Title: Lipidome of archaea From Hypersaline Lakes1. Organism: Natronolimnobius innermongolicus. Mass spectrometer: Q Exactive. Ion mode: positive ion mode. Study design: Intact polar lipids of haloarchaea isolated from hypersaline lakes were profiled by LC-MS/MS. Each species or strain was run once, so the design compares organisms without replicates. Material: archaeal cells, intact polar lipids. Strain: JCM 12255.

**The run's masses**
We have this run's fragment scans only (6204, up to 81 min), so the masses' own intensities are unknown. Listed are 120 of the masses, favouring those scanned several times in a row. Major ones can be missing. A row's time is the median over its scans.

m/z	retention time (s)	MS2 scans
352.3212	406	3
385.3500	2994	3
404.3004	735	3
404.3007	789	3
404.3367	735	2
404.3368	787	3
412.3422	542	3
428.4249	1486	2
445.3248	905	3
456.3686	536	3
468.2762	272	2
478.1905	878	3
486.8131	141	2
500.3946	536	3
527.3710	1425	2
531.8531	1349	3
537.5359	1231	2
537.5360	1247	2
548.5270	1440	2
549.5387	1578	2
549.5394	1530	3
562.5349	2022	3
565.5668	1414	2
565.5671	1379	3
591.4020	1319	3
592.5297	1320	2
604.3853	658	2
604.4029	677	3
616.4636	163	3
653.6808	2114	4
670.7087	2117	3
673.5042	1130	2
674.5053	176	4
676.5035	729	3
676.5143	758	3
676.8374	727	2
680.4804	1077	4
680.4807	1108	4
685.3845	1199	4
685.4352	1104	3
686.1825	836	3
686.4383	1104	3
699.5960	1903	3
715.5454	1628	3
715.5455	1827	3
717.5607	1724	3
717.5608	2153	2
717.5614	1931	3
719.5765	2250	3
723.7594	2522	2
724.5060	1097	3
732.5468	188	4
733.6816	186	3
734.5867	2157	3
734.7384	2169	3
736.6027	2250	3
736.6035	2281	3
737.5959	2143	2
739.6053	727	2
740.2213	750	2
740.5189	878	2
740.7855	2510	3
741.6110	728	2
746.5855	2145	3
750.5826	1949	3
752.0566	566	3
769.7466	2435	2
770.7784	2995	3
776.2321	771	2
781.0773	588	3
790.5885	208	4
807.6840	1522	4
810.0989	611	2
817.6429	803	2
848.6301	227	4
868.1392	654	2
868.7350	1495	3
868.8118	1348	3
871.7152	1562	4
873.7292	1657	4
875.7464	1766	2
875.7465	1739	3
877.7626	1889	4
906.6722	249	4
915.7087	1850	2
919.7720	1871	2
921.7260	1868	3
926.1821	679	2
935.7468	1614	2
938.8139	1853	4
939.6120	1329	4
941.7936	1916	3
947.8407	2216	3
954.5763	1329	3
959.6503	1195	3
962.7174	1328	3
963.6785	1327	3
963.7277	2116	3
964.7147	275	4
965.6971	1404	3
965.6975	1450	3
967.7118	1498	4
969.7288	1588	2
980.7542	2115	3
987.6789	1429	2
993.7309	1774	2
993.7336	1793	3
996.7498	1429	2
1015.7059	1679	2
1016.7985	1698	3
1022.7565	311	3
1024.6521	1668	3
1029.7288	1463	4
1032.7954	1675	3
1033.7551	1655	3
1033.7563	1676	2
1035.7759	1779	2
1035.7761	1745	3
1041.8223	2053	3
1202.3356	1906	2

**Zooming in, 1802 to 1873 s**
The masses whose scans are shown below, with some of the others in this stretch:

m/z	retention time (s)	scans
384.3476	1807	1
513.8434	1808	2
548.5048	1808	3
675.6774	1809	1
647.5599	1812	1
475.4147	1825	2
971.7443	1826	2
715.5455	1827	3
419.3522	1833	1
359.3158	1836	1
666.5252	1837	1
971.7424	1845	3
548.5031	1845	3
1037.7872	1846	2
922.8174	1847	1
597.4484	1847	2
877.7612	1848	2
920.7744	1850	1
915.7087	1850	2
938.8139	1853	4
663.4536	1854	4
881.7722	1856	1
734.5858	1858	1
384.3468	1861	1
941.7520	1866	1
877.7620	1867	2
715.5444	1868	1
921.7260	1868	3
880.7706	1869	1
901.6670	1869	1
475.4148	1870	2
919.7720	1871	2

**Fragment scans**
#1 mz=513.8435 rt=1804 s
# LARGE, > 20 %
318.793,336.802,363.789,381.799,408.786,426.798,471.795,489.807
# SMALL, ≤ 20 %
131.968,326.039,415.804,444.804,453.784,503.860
Reads as inorganic or metal-containing ion.

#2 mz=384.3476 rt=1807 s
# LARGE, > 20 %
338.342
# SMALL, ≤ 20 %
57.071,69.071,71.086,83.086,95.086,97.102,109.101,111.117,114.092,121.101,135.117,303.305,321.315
Composition C23H46NO3+; not identified further.

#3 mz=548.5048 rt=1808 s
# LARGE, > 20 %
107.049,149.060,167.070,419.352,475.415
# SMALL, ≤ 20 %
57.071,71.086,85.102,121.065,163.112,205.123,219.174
Likely Irganox 1076, CCCCCCCCCCCCCCCCCCOC(=O)CCc1cc(C(C)(C)C)c(O)c(C(C)(C)C)c1 or a close isomer (C35H62O3, [M+NH4]+). Class: Fatty Acyls.
Annotated peaks:
m/z 57.071 C4H9+
m/z 71.086 C5H11+
m/z 85.102 C6H13+
m/z 107.049 C7H7O+
m/z 149.060 C9H9O2+
m/z 163.112 C11H15O+
m/z 167.070 C9H11O3+
m/z 205.123 C13H17O2+

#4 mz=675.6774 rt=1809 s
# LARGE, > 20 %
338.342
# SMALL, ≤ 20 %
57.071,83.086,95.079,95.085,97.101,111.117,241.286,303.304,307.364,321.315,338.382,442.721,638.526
Composition C44H87N2O2+; not identified further.

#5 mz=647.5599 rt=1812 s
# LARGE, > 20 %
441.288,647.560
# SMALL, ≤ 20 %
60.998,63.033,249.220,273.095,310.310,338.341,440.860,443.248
Best ion formula, uncertain: C39H76NaO5+. Another ion of the same compound would help confirm this.

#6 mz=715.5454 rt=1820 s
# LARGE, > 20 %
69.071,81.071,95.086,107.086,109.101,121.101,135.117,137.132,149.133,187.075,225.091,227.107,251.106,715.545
Best ion formula, uncertain: C51H71O2+.
Annotated peaks:
m/z 69.071 C5H9+
m/z 81.071 C6H9+
m/z 95.086 C7H11+
m/z 107.086 C8H11+
m/z 109.101 C8H13+
m/z 121.101 C9H13+
m/z 135.117 C10H15+
m/z 137.132 C10H17+
m/z 149.133 C11H17+
m/z 187.075 C12H11O2+
m/z 227.107 C15H15O2+
m/z 715.545 C51H71O2+ (precursor)

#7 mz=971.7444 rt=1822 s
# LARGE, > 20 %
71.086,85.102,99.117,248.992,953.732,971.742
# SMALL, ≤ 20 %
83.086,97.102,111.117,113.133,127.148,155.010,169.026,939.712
By mass alone: 113.133 C8H17+, 111.117 C8H15+, 99.117 C7H15+, 97.102 C7H13+, 85.102 C6H13+, 83.086 C6H11+, 71.086 C5H11+.

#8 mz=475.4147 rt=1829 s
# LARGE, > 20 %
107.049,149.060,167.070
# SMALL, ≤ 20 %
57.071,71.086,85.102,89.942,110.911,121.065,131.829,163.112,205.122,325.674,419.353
Likely octadecyl 3-(3-tert-butyl-4-hydroxyphenyl)propanoate, CCCCCCCCCCCCCCCCCCOC(=O)CCc1ccc(O)c(C(C)(C)C)c1 or a close isomer (C31H54O3, [M+H]+). Class: Fatty Acyls.
Annotated peaks:
m/z 57.071 C4H9+
m/z 71.086 C5H11+
m/z 107.049 C7H7O+
m/z 149.060 C9H9O2+
m/z 163.112 C11H15O+
m/z 167.070 C9H11O3+
m/z 419.353 C27H47O3+

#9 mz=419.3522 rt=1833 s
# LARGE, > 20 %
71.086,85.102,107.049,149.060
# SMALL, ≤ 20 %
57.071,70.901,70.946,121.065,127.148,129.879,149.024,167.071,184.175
Likely formula C27H46O3 ([M+H]+, ion C27H47O3+). Class: Fatty Acyls.
Ranked candidates for C27H46O3 [M+H]+:
29% octadecyl 3-(4-hydroxyphenyl)propanoate, CCCCCCCCCCCCCCCCCCOC(=O)CCc1ccc(O)cc1
71% none of these
Annotated peaks:
m/z 57.071 C4H9+
m/z 71.086 C5H11+
m/z 85.102 C6H13+
m/z 107.049 C7H7O+
m/z 121.065 C8H9O+
m/z 127.148 C9H19+
m/z 149.060 C9H9O2+
m/z 167.071 C9H11O3+

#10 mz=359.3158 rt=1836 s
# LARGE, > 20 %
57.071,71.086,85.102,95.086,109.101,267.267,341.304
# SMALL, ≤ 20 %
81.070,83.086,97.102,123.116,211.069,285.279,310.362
Likely the lipid MG 18:0 (C21H42O4, [M+H]+).
Annotated peaks:
m/z 57.071 C4H9+
m/z 71.086 C5H11+
m/z 81.070 C6H9+
m/z 83.086 C6H11+
m/z 85.102 C6H13+
m/z 95.086 C7H11+
m/z 97.102 C7H13+
m/z 109.101 C8H13+

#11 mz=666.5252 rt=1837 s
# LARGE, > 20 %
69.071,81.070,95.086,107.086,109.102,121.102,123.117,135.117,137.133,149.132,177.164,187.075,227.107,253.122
[M+NH4]+ of C46H64O2; a weak lead is menaquinone-7, CC(C)=CCCC(C)=CCCC(C)=CCCC(C)=CCCC(C)=CCCC(C)=CCCC(C)=CCC1=C(C)C(=O)c2ccccc2C1=O or something close to it. Class: Prenol lipids.
Ranked candidates for C46H64O2 [M+NH4]+:
25% menaquinone-7, CC(C)=CCCC(C)=CCCC(C)=CCCC(C)=CCCC(C)=CCCC(C)=CCCC(C)=CCC1=C(C)C(=O)c2ccccc2C1=O
4% CC(C)=CCCC(C)=CCCC(C)=CCCC(C)=CC(CC=C(C)CCC=C(C)CCC=C(C)C)C1=C(C)C(=O)c2ccccc2C1=O
71% none of these
Annotated peaks:
m/z 69.071 C5H9+
m/z 81.070 C6H9+
m/z 95.086 C7H11+
m/z 107.086 C8H11+
m/z 109.102 C8H13+
m/z 121.102 C9H13+
m/z 123.117 C9H15+
m/z 135.117 C10H15+
m/z 137.133 C10H17+
m/z 149.132 C11H17+
m/z 177.164 C13H21+
m/z 187.075 C12H11O2+

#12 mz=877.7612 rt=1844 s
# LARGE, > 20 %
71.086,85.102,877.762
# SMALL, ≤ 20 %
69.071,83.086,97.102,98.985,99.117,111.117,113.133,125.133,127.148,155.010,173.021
By mass alone: 127.148 C9H19+, 125.133 C9H17+, 113.133 C8H17+, 111.117 C8H15+, 99.117 C7H15+, 97.102 C7H13+, 85.102 C6H13+, 83.086 C6H11+, 71.086 C5H11+, 69.071 C5H9+.

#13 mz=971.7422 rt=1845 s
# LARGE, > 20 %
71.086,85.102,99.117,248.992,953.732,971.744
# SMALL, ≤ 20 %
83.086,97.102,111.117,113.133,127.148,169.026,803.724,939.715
By mass alone: 127.148 C9H19+, 113.133 C8H17+, 111.117 C8H15+, 99.117 C7H15+, 97.102 C7H13+, 85.102 C6H13+, 83.086 C6H11+, 71.086 C5H11+.

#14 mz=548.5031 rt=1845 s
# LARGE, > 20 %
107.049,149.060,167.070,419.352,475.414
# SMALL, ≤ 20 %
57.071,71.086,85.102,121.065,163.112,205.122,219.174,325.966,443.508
Likely Irganox 1076, CCCCCCCCCCCCCCCCCCOC(=O)CCc1cc(C(C)(C)C)c(O)c(C(C)(C)C)c1 or a close isomer (C35H62O3, [M+NH4]+). Class: Fatty Acyls.
Annotated peaks:
m/z 57.071 C4H9+
m/z 71.086 C5H11+
m/z 107.049 C7H7O+
m/z 149.060 C9H9O2+
m/z 163.112 C11H15O+
m/z 167.070 C9H11O3+
m/z 205.122 C13H17O2+

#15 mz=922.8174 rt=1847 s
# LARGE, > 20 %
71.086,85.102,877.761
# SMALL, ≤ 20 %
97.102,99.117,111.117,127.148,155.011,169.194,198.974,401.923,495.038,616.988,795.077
By mass alone: 127.148 C9H19+, 111.117 C8H15+, 99.117 C7H15+, 97.102 C7H13+, 85.102 C6H13+, 71.086 C5H11+.

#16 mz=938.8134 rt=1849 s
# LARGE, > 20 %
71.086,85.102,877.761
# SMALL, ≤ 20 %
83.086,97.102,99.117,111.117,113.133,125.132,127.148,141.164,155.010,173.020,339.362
By mass alone: 113.133 C8H17+, 111.117 C8H15+, 99.117 C7H15+, 97.102 C7H13+, 85.102 C6H13+, 83.086 C6H11+, 71.086 C5H11+.

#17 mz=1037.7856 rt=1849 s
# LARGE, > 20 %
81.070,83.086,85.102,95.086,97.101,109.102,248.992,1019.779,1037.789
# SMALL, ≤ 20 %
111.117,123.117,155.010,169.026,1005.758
Neutral losses: H2O to 1019.779. By mass alone: 123.117 C9H15+, 111.117 C8H15+, 109.102 C8H13+, 97.101 C7H13+, 95.086 C7H11+, 85.102 C6H13+, 83.086 C6H11+, 81.070 C6H9+.

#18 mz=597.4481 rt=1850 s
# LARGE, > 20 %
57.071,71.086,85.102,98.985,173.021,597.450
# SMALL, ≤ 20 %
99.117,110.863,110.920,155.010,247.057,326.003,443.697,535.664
Likely formula C31H65O8P ([M+H]+, ion C31H66O8P+).
Annotated peaks:
m/z 57.071 C4H9+
m/z 71.086 C5H11+
m/z 85.102 C6H13+
m/z 98.985 H4O4P+
m/z 99.117 C7H15+
m/z 173.021 C3H10O6P+
m/z 597.450 C31H66O8P+ (precursor)

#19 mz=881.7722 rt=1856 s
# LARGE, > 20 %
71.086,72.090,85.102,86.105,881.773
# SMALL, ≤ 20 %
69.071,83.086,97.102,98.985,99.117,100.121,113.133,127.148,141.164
By mass alone: 141.164 C10H21+, 113.133 C8H17+, 99.117 C7H15+, 97.102 C7H13+, 85.102 C6H13+, 83.086 C6H11+, 71.086 C5H11+, 69.071 C5H9+.

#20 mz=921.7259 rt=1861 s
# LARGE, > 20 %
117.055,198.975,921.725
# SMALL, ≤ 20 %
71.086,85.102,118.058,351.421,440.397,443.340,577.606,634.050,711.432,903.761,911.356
By mass alone: 117.055 C5H9O3+, 85.102 C6H13+, 71.086 C5H11+.

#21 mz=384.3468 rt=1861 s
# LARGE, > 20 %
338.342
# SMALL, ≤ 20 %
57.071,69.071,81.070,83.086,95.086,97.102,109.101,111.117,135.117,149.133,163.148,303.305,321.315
Composition C23H46NO3+; not identified further.

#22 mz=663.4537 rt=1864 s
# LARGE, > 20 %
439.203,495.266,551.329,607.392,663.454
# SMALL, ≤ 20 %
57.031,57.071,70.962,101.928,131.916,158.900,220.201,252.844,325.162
Likely Tris(2,4-di-tert-butylphenyl)phosphate, CC(C)(C)c1ccc(OP(=O)(Oc2ccc(C(C)(C)C)cc2C(C)(C)C)Oc2ccc(C(C)(C)C)cc2C(C)(C)C)c(C(C)(C)C)c1 (C42H63O4P, [M+H]+).

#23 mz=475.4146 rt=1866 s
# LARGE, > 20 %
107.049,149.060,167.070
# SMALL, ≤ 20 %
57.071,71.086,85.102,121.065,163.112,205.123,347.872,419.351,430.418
Likely octadecyl 3-(3-tert-butyl-4-hydroxyphenyl)propanoate, CCCCCCCCCCCCCCCCCCOC(=O)CCc1ccc(O)c(C(C)(C)C)c1 or a close isomer (C31H54O3, [M+H]+). Class: Fatty Acyls.
Annotated peaks:
m/z 57.071 C4H9+
m/z 107.049 C7H7O+
m/z 149.060 C9H9O2+
m/z 163.112 C11H15O+
m/z 167.070 C9H11O3+

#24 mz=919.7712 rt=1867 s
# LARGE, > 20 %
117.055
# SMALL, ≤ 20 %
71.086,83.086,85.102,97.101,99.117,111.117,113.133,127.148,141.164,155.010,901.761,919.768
By mass alone: 117.055 C5H9O3+, 85.102 C6H13+, 71.086 C5H11+.

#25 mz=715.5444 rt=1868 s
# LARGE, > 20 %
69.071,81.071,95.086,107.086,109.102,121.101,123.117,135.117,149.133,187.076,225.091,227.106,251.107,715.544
Best ion formula, uncertain: C51H71O2+.
Annotated peaks:
m/z 69.071 C5H9+
m/z 81.071 C6H9+
m/z 95.086 C7H11+
m/z 107.086 C8H11+
m/z 109.102 C8H13+
m/z 121.101 C9H13+
m/z 123.117 C9H15+
m/z 135.117 C10H15+
m/z 149.133 C11H17+
m/z 187.076 C12H11O2+
m/z 251.107 C17H15O2+
m/z 715.544 C51H71O2+ (precursor)

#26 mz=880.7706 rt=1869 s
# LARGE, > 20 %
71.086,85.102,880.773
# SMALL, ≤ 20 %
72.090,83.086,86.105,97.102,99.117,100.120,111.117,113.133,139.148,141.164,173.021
By mass alone: 139.148 C10H19+, 113.133 C8H17+, 99.117 C7H15+, 97.102 C7H13+, 85.102 C6H13+, 83.086 C6H11+, 71.086 C5H11+.

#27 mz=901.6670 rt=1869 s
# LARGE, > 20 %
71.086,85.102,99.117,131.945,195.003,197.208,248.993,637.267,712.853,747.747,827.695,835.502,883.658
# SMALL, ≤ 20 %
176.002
Best ion formula, uncertain: C47H99O11P2+. A better scan would help confirm this.

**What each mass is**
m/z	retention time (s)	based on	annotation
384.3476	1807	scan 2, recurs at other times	probably C23H46NO3+ (perhaps background, or a peak's tail)
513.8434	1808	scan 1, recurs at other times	probably an inorganic or metal-containing ion (perhaps background, or a peak's tail)
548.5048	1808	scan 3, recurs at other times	likely Irganox 1076 or an isomer, C35H62O3 [M+NH4]+, usually a lab contaminant (perhaps background, or a peak's tail)
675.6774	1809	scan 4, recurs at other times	probably C44H87N2O2+ (perhaps background, or a peak's tail)
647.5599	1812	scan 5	tentatively C39H76NaO5+
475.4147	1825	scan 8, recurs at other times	likely octadecyl 3-(3-tert-butyl-4-hydroxyphenyl)propanoate or an isomer, C31H54O3 [M+H]+, usually a lab contaminant (perhaps background, or a peak's tail)
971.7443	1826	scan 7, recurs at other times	not assigned (perhaps background, or a peak's tail)
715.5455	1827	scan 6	tentatively C51H71O2+
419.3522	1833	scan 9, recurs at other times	probably C27H46O3 [M+H]+ (perhaps background, or a peak's tail)
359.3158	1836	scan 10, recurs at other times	likely MG 18:0, C21H42O4 [M+H]+ (perhaps background, or a peak's tail)
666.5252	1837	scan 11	tentatively menaquinone-7 or an isomer, C46H64O2 [M+NH4]+
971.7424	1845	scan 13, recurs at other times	not assigned (perhaps background, or a peak's tail)
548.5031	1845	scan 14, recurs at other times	likely Irganox 1076 or an isomer, C35H62O3 [M+NH4]+, usually a lab contaminant (perhaps background, or a peak's tail)
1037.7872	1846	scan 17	not assigned
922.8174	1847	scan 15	not assigned
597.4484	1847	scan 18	probably C31H65O8P [M+H]+
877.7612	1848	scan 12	not assigned
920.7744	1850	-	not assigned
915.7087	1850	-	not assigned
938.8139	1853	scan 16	not assigned
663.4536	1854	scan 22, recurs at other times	likely Tris(2,4-di-tert-butylphenyl)phosphate, C42H63O4P [M+H]+, usually a lab contaminant (perhaps background, or a peak's tail)
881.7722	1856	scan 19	not assigned
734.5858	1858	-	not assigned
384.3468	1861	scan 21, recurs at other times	probably C23H46NO3+ (perhaps background, or a peak's tail)
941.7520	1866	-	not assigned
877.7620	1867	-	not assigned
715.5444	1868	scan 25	tentatively C51H71O2+
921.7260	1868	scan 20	not assigned
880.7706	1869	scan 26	not assigned
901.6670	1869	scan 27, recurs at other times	tentatively C47H99O11P2+ (perhaps background, or a peak's tail)
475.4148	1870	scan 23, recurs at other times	likely octadecyl 3-(3-tert-butyl-4-hydroxyphenyl)propanoate or an isomer, C31H54O3 [M+H]+, usually a lab contaminant (perhaps background, or a peak's tail)
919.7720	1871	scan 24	not assigned